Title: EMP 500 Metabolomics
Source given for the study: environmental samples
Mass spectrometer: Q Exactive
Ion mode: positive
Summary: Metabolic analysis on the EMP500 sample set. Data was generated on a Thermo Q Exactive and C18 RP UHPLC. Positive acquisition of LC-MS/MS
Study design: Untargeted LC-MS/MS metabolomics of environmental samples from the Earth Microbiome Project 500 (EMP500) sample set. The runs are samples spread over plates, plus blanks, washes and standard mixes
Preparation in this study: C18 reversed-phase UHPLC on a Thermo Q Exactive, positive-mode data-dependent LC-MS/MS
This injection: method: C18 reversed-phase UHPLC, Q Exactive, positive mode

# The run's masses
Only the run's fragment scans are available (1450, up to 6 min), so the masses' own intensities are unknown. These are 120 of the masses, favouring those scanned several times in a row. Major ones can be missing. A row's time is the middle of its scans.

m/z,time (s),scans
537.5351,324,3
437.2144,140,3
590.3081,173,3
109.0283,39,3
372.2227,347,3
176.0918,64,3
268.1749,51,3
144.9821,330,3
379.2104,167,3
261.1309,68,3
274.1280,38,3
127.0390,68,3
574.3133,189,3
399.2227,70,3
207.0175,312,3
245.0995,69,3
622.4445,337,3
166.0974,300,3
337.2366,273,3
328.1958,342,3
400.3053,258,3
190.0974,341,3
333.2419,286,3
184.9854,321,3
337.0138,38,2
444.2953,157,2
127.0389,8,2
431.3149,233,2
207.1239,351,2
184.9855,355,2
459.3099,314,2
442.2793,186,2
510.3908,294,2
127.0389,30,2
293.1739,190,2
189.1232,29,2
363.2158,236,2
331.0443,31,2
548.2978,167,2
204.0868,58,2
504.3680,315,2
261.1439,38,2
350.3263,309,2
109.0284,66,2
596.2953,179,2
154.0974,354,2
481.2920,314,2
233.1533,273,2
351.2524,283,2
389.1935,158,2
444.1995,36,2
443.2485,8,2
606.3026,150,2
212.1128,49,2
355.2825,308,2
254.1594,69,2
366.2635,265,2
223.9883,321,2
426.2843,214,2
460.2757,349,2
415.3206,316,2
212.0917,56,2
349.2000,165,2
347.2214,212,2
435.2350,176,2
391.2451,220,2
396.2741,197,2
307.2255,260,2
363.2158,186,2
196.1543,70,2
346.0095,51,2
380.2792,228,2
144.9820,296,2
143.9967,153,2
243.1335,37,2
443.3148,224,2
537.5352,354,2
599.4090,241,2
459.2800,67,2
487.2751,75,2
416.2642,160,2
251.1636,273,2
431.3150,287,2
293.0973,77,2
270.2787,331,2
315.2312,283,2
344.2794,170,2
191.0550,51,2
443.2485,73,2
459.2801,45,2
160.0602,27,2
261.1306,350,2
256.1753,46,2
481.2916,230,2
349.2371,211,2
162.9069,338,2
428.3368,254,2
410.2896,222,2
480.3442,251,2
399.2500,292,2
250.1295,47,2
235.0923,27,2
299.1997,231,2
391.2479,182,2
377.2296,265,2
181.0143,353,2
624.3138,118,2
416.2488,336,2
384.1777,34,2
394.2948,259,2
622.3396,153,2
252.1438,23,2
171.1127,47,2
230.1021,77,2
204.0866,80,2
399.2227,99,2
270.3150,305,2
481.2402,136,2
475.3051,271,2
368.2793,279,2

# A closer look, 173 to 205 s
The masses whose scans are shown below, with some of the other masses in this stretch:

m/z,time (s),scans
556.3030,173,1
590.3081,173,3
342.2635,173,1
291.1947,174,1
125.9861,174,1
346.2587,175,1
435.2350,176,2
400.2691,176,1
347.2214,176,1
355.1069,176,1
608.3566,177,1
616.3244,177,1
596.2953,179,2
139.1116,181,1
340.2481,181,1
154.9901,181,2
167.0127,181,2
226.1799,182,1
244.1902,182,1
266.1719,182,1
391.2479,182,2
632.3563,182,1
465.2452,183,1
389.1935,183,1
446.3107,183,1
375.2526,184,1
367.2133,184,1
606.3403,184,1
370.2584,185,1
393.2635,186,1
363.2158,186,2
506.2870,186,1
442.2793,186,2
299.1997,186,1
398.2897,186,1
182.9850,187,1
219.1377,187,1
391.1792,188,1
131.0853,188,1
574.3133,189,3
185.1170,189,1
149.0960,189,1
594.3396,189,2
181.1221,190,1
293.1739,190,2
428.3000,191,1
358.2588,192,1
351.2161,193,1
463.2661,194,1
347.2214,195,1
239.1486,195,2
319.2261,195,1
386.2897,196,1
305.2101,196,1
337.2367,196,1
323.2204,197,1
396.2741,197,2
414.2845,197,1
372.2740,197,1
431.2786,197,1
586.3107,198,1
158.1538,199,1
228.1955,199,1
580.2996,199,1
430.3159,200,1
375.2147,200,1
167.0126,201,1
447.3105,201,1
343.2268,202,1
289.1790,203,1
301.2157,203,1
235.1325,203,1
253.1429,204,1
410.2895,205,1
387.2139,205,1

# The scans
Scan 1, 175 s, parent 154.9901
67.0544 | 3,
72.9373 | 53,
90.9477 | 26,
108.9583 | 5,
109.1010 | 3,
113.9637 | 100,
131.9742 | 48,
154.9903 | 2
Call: Likely inorganic or metal-containing ion.

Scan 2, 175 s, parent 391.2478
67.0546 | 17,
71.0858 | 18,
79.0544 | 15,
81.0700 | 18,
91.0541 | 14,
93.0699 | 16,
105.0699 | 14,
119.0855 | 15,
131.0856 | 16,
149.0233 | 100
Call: Ion formula probably C23H35O5+. Another ion of the same compound would help confirm this.
Peak assignments: 67.0546: C5H7+; 71.0858: C5H11+; 79.0544: C6H7+; 81.0700: C6H9+; 91.0541: C7H7+; 93.0699: C7H9+; 105.0699: C8H9+; 119.0855: C9H11+; 131.0856: C10H11+; 149.0233: C8H5O3+

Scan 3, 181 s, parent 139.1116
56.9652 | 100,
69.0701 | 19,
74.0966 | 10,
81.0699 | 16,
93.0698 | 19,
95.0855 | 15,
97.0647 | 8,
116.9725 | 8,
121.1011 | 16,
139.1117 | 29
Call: Ion formula C9H15O+; adduct and structure open.

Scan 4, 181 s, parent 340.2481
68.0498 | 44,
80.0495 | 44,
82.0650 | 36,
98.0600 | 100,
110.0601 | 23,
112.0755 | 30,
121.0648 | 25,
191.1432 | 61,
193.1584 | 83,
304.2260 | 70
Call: Likely formula C19H33NO4 ([M+H]+, ion C19H34NO4+).
Peak assignments: 68.0498: C4H6N+; 80.0495: C5H6N+; 82.0650: C5H8N+; 98.0600: C5H8NO+; 110.0601: C6H8NO+; 112.0755: C6H10NO+; 121.0648: C8H9O+; 191.1432: C13H19O+; 193.1584: C13H21O+; 304.2260: C19H30NO2+

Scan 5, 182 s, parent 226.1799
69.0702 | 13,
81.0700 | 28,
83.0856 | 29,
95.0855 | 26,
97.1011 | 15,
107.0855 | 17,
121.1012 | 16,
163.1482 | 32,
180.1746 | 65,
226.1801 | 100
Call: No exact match. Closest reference: FA 13:1;O2 ([M+H-H2O]+ 227.1642), shifted by -0.9840 (+HN -O). That gives C13H24NO2+. Probably O replaced by NH (such as acid to amide); the site is not known. The scaffold is a hypothesis.
Peak assignments: 69.0702: C5H9+; 81.0700: C6H9+; 83.0856: C6H11+; 95.0855: C7H11+; 97.1011: C7H13+; 107.0855: C8H11+; 121.1012: C9H13+; 163.1482: C12H19+; 180.1746: C12H22N+; 226.1801: C13H24NO2+ precursor

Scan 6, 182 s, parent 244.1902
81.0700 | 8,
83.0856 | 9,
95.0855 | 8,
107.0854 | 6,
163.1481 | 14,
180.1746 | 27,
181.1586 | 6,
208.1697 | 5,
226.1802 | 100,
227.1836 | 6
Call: Likely formula C13H25NO3 ([M+H]+, ion C13H26NO3+). Class: Fatty Acyls.
Peak assignments: 81.0700: C6H9+; 83.0856: C6H11+; 95.0855: C7H11+; 107.0854: C8H11+; 163.1481: C12H19+; 180.1746: C12H22N+; 181.1586: C12H21O+; 208.1697: C13H22NO+; 226.1802: C13H24NO2+
Ranked candidates for C13H25NO3 [M+H]+: 13-amino-13-oxotridecanoic acid, NC(=O)CCCCCCCCCCCC(=O)O (in silico), p=21%; not listed, p=79%

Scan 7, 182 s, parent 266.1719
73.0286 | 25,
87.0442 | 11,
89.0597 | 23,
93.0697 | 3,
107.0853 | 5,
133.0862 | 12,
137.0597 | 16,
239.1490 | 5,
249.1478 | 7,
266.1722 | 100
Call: Elutes with scan 6, and together they fit one molecule, C13H25NO3, as [M+H]+ there and [M+Na]+ here. Going by this scan only: By mass alone: 133.0862 C6H13O3+, 89.0597 C4H9O2+, 87.0442 C4H7O2+, 73.0286 C3H5O2+. Often a marker: 133.0862 (polyethylene glycol unit), 89.0597 (polyethylene glycol unit); isomers are possible. Tentative formulas, best first: C13H25NNaO3+ 0.08. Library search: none.

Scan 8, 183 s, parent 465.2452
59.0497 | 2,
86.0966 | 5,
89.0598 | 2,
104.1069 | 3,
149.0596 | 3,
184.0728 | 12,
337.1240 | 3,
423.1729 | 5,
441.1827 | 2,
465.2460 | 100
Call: By mass alone: 104.1069 C5H14NO+, 89.0598 C4H9O2+, 86.0966 C5H12N+, 59.0497 C3H7O+. Often a marker: 104.1069 (choline), 89.0598 (polyethylene glycol unit); isomers are possible. No confident formula. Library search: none.

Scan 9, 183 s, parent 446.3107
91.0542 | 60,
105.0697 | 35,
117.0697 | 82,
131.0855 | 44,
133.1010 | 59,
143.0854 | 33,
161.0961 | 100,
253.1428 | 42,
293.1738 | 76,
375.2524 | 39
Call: [M+NH4]+ of C23H40O7; a weak lead is Prostaglandin F2-alpha-1-glyceryl ester, CCCCCC(O)C=CC1C(O)CC(O)C1CC=CCCCC(=O)OCC(O)CO or something close to it.
Peak assignments: 91.0542: C7H7+; 105.0697: C8H9+; 117.0697: C9H9+; 131.0855: C10H11+; 133.1010: C10H13+; 143.0854: C11H11+; 161.0961: C11H13O+; 375.2524: C23H35O4+

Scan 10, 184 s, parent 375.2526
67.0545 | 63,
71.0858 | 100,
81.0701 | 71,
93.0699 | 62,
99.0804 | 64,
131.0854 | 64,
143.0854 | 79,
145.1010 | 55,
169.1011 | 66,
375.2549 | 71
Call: Ion formula C23H35O4+; adduct and structure open.
Peak assignments: 67.0545: C5H7+; 71.0858: C5H11+; 81.0701: C6H9+; 93.0699: C7H9+; 99.0804: C6H11O+; 131.0854: C10H11+; 143.0854: C11H11+; 145.1010: C11H13+; 169.1011: C13H13+; 375.2549: C23H35O4+ precursor

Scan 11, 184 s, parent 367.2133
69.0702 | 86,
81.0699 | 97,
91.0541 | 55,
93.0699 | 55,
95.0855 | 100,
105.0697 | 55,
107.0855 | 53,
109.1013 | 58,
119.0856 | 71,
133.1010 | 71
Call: By mass alone: 133.1010 C10H13+, 119.0856 C9H11+, 109.1013 C8H13+, 107.0855 C8H11+, 105.0697 C8H9+, 95.0855 C7H11+, 93.0699 C7H9+, 91.0541 C7H7+, 81.0699 C6H9+, 69.0702 C5H9+. Often a marker: 91.0541 (benzyl or tropylium); isomers are possible. Tentative formulas, best first: C21H27N4O2+ 0.10. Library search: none.

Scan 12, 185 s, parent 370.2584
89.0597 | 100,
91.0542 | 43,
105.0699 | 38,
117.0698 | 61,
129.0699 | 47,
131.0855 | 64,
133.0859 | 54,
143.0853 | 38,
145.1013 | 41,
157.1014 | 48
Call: Level 3: related to the [M+NH4]+ ion of 7-hydroxy-1,4a-dimethyl-9-oxo-7-propan-2-yl-2,3,4,4b,5,6,10,10a-octahydrophenanthrene-1-carboxylic acid, CC(C)C1(O)C=C2C(=O)CC3C(C)(C(=O)O)CCCC3(C)C2CC1, with +H2O (+18.0106 Da). That gives C20H36NO5+. The link is tentative.
Peak assignments: 91.0542: C7H7+; 105.0699: C8H9+; 117.0698: C9H9+; 129.0699: C10H9+; 131.0855: C10H11+; 143.0853: C11H11+; 145.1013: C11H13+; 157.1014: C12H13+

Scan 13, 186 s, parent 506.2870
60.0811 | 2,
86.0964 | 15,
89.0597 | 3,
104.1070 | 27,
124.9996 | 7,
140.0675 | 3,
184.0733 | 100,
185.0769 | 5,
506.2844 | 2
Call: Tentatively the lipid PC 16:1;O (C24H46NO9P, [M+H-H2O]+).
Peak assignments: 86.0964: C5H12N+; 104.1070: C5H14NO+; 124.9996: C2H6O4P+; 184.0733: C5H15NO4P+; 506.2844: C24H45NO8P+ precursor

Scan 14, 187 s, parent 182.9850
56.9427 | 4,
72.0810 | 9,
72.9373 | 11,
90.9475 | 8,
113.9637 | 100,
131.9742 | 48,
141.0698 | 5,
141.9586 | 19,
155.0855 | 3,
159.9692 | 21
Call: Likely inorganic or metal-containing ion.

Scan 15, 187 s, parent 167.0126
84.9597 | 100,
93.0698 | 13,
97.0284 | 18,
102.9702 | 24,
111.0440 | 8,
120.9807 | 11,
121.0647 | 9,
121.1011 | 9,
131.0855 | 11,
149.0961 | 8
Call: Likely inorganic or metal-containing ion. A better scan would help confirm this.

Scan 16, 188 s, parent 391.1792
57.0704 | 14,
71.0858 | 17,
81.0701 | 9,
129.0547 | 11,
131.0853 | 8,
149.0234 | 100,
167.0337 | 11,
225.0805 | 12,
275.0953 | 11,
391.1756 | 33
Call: By mass alone: 131.0853 C10H11+, 129.0547 C6H9O3+, 81.0701 C6H9+, 71.0858 C5H11+, 57.0704 C4H9+. Tentative formulas, best first: C19H27N4O3S+ 0.16; C18H33O5P2+ 0.10. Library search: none.

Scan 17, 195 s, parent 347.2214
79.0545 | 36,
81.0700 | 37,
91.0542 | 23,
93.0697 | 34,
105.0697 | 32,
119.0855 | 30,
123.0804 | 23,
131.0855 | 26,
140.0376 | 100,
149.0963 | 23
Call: Ion formula C21H31O4+; adduct and structure open.
Peak assignments: 79.0545: C6H7+; 81.0700: C6H9+; 91.0542: C7H7+; 93.0697: C7H9+; 105.0697: C8H9+; 119.0855: C9H11+; 123.0804: C8H11O+; 131.0855: C10H11+; 149.0963: C10H13O+

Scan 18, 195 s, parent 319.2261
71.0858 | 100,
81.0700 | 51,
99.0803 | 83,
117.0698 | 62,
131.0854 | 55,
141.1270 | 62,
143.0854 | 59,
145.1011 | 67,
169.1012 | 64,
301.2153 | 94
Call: Neutral losses: H2O to 301.2153. By mass alone: 145.1011 C11H13+, 143.0854 C11H11+, 131.0854 C10H11+, 117.0698 C9H9+, 99.0803 C6H11O+, 81.0700 C6H9+, 71.0858 C5H11+. No confident formula. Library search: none.

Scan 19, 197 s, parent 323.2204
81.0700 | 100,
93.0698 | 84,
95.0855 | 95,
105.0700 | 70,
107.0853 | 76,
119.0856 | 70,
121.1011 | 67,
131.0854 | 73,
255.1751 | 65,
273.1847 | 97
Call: By mass alone: 131.0854 C10H11+, 121.1011 C9H13+, 119.0856 C9H11+, 107.0853 C8H11+, 105.0700 C8H9+, 95.0855 C7H11+, 93.0698 C7H9+, 81.0700 C6H9+. No confident formula. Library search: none.

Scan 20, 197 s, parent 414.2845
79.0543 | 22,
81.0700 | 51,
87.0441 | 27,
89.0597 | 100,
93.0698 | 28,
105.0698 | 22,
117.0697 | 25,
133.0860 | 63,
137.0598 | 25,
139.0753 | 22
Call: Likely formula C22H36O6 ([M+NH4]+, ion C22H40NO6+).
Peak assignments: 79.0543: C6H7+; 81.0700: C6H9+; 87.0441: C4H7O2+; 93.0698: C7H9+; 105.0698: C8H9+; 117.0697: C9H9+; 137.0598: C8H9O2+; 139.0753: C8H11O2+

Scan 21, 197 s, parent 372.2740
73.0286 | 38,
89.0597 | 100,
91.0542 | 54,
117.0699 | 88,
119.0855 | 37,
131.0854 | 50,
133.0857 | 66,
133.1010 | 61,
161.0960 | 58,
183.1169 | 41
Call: Likely formula C20H34O5 ([M+NH4]+, ion C20H38NO5+).
Peak assignments: 73.0286: C3H5O2+; 91.0542: C7H7+; 117.0699: C9H9+; 119.0855: C9H11+; 131.0854: C10H11+; 133.1010: C10H13+; 161.0960: C11H13O+; 183.1169: C14H15+

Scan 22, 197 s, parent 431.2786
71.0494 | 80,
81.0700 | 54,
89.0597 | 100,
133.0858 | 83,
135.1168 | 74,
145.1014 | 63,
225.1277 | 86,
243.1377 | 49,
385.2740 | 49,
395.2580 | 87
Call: Likely formula C26H38O5 ([M+H]+, ion C26H39O5+).
Peak assignments: 71.0494: C4H7O+; 81.0700: C6H9+; 135.1168: C10H15+; 145.1014: C11H13+; 225.1277: C16H17O+; 243.1377: C16H19O2+; 385.2740: C25H37O3+; 395.2580: C26H35O3+

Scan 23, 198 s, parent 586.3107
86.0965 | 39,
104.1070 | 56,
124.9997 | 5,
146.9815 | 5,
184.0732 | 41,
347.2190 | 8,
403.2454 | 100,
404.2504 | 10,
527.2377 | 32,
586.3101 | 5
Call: Likely formula C27H50NO9P ([M+Na]+, ion C27H50NNaO9P+). Class: Glycerophospholipids.
Peak assignments: 86.0965: C5H12N+; 104.1070: C5H14NO+; 146.9815: C2H5NaO4P+; 347.2190: C19H32NaO4+; 527.2377: C24H41NaO9P+; 586.3101: C27H50NNaO9P+ precursor

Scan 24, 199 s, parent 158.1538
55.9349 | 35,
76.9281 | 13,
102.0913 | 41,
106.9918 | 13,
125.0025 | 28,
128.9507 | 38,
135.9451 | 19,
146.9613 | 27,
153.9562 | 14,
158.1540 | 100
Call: Likely formula C9H19NO ([M+H]+, ion C9H20NO+). Some main peaks are unassigned, so the spectrum may be mixed.

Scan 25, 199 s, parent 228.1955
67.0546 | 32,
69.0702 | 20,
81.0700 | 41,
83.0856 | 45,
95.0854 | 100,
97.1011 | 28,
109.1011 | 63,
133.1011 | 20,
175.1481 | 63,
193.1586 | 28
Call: Ion formula C13H26NO2+; adduct and structure open. Class: Fatty Acyls.
Peak assignments: 67.0546: C5H7+; 69.0702: C5H9+; 81.0700: C6H9+; 83.0856: C6H11+; 95.0854: C7H11+; 97.1011: C7H13+; 109.1011: C8H13+; 133.1011: C10H13+; 175.1481: C13H19+; 193.1586: C13H21O+

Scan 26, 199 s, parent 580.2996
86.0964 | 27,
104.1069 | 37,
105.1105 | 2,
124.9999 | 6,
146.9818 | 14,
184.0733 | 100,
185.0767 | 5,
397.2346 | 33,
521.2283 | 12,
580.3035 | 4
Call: Ion formula probably C28H48NNaO8P+. Class: Glycerophospholipids. Another ion of the same compound would help confirm this.
Peak assignments: 86.0964: C5H12N+; 104.1069: C5H14NO+; 146.9818: C2H5NaO4P+; 521.2283: C25H39NaO8P+; 580.3035: C28H48NNaO8P+ precursor

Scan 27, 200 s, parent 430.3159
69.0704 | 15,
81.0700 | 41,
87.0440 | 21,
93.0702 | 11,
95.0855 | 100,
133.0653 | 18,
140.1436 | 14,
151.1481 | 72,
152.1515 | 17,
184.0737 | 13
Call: Likely formula C23H40O6 ([M+NH4]+, ion C23H44NO6+).
Peak assignments: 69.0704: C5H9+; 81.0700: C6H9+; 87.0440: C4H7O2+; 93.0702: C7H9+; 95.0855: C7H11+; 133.0653: C9H9O+; 151.1481: C11H19+
Ranked candidates for C23H40O6 [M+NH4]+: Mexiprostil, CCCCC(C)(OC)C(O)C=CC1C(O)CC(=O)C1CCCCCCC(=O)OC, p=25%; 3-methoxy Limaprost, CCCCC(C)CC(O)C=CC1C(O)CC(=O)C1CCCCC(CC(=O)O)OC, p=7%; not listed, p=68%

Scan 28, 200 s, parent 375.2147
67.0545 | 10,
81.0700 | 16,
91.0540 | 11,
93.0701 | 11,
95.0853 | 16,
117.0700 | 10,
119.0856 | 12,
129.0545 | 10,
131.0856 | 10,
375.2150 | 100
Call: Ion formula probably C20H32NaO5+.
Peak assignments: 67.0545: C5H7+; 81.0700: C6H9+; 91.0540: C7H7+; 93.0701: C7H9+; 95.0853: C7H11+; 117.0700: C9H9+; 119.0856: C9H11+; 129.0545: C6H9O3+; 131.0856: C10H11+; 375.2150: C20H32NaO5+ precursor

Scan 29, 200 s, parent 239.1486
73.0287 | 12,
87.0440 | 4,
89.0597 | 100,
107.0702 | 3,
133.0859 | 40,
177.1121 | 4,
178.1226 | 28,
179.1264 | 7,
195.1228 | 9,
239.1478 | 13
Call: [M+H]+ of C10H22O6, probably pentaethylene glycol, OCCOCCOCCOCCOCCO. Class: Organooxygen compounds.
Peak assignments: 73.0287: C3H5O2+; 87.0440: C4H7O2+; 89.0597: C4H9O2+ (piece *CCOCCO); 133.0859: C6H13O3+ (piece *CCOCCOCCO); 195.1228: C8H19O5+; 239.1478: C10H23O6+ precursor
Ranked candidates for C10H22O6 [M+H]+: pentaethylene glycol, OCCOCCOCCOCCOCCO, p=85%; not listed, p=15%

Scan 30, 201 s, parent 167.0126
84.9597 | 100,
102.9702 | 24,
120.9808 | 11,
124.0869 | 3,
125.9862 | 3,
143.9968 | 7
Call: Likely inorganic or metal-containing ion.

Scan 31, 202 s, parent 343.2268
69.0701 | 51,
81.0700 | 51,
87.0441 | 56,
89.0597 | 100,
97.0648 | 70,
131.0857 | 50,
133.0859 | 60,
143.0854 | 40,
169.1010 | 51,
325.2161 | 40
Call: Ion formula C22H31O3+; adduct and structure open.
Peak assignments: 69.0701: C5H9+; 81.0700: C6H9+; 87.0441: C4H7O2+; 97.0648: C6H9O+; 131.0857: C10H11+; 143.0854: C11H11+; 169.1010: C13H13+; 325.2161: C22H29O2+

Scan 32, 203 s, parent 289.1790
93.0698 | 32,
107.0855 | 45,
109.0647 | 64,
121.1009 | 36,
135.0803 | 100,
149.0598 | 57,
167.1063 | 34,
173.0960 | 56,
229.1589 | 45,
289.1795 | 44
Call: Ion formula C18H25O3+; adduct and structure open.
Peak assignments: 93.0698: C7H9+; 107.0855: C8H11+; 109.0647: C7H9O+; 121.1009: C9H13+; 135.0803: C9H11O+; 149.0598: C9H9O2+; 167.1063: C10H15O2+; 173.0960: C12H13O+; 229.1589: C16H21O+; 289.1795: C18H25O3+ precursor

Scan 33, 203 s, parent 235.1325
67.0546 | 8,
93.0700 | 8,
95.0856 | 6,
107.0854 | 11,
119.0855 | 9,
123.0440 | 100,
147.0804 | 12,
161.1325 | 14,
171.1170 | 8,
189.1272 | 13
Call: Ion formula C14H19O3+; adduct and structure open.
Peak assignments: 67.0546: C5H7+; 93.0700: C7H9+; 95.0856: C7H11+; 107.0854: C8H11+; 119.0855: C9H11+; 123.0440: C7H7O2+; 147.0804: C10H11O+; 161.1325: C12H17+; 171.1170: C13H15+; 189.1272: C13H17O+

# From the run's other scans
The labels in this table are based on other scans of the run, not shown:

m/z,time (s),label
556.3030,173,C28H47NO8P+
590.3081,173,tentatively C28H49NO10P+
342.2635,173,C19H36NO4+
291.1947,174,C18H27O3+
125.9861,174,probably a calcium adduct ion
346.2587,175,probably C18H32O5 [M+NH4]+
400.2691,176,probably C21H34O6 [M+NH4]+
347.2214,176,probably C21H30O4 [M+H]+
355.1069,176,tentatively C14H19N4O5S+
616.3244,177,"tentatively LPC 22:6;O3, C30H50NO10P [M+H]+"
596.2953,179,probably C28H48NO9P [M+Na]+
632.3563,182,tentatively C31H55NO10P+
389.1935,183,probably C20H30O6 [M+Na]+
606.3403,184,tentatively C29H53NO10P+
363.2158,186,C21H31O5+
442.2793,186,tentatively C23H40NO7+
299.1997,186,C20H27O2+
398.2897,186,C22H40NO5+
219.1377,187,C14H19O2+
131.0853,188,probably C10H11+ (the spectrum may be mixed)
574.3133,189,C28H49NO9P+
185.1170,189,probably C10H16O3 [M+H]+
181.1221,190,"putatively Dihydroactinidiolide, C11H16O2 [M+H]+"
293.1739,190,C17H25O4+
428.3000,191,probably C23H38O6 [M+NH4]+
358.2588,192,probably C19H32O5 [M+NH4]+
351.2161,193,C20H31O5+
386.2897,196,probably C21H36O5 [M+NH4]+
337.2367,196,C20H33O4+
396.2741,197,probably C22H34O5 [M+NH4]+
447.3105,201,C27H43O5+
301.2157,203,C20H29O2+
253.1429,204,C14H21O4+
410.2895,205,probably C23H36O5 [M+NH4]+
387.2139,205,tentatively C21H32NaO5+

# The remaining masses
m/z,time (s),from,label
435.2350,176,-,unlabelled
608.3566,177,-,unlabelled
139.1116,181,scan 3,probably C9H15O+
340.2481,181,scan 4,probably C19H33NO4 [M+H]+
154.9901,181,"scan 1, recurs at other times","probably an inorganic or metal-containing ion (perhaps background, or a peak's tail)"
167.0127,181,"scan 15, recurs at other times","probably an inorganic or metal-containing ion (perhaps background, or a peak's tail)"
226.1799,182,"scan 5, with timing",probably [M+H-H2O]+ of the molecule that gives 244.1902 (C13H25NO3)
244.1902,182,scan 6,probably C13H25NO3 [M+H]+
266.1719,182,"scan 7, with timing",probably [M+Na]+ of the molecule that gives 244.1902 (C13H25NO3)
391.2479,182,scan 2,tentatively C23H35O5+
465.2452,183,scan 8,unlabelled
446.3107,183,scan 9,"tentatively Prostaglandin F2-alpha-1-glyceryl ester or an isomer, C23H40O7 [M+NH4]+"
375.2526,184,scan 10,C23H35O4+
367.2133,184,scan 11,unlabelled
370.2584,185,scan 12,C20H36NO5+
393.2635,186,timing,probably [M+H-2H2O]+ of the molecule that gives 446.3107 (tentatively Prostaglandin F2-alpha-1-glyceryl ester or an isomer)
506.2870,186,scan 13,"tentatively PC 16:1;O, C24H46NO9P [M+H-H2O]+"
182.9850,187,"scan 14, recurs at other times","probably an inorganic or metal-containing ion (perhaps background, or a peak's tail)"
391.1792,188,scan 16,unlabelled
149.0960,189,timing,probably [M+H-2H2O]+ of the molecule that gives 185.1170 (C10H16O3)
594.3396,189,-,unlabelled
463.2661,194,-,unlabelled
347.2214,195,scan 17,C21H31O4+
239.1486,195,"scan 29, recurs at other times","likely pentaethylene glycol, C10H22O6 [M+H]+, usually a lab contaminant (perhaps background, or a peak's tail)"
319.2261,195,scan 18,unlabelled
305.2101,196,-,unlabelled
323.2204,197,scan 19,unlabelled
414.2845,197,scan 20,probably C22H36O6 [M+NH4]+
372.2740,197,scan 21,probably C20H34O5 [M+NH4]+
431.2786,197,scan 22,probably C26H38O5 [M+H]+
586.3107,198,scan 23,probably C27H50NO9P [M+Na]+
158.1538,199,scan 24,probably C9H19NO [M+H]+ (the spectrum may be mixed)
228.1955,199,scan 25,C13H26NO2+
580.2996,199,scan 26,tentatively C28H48NNaO8P+
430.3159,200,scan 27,probably C23H40O6 [M+NH4]+
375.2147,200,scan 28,tentatively C20H32NaO5+
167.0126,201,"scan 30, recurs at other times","probably an inorganic or metal-containing ion (perhaps background, or a peak's tail)"
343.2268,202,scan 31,C22H31O3+
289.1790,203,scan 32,C18H25O3+
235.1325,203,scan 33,C14H19O3+

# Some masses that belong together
- At 182 s, 3 masses probably come from one molecule, C13H25NO3: 244.1902 [M+H]+, 266.1719 [M+Na]+ and 226.1799 [M+H-H2O]+.
- At 183 s, 2 masses probably come from one molecule, tentatively Prostaglandin F2-alpha-1-glyceryl ester or an isomer (C23H40O7): 446.3107 [M+NH4]+ and 393.2635 [M+H-2H2O]+.
- At 189 s, 2 masses probably come from one molecule, C10H16O3: 185.1170 [M+H]+ and 149.0960 [M+H-2H2O]+.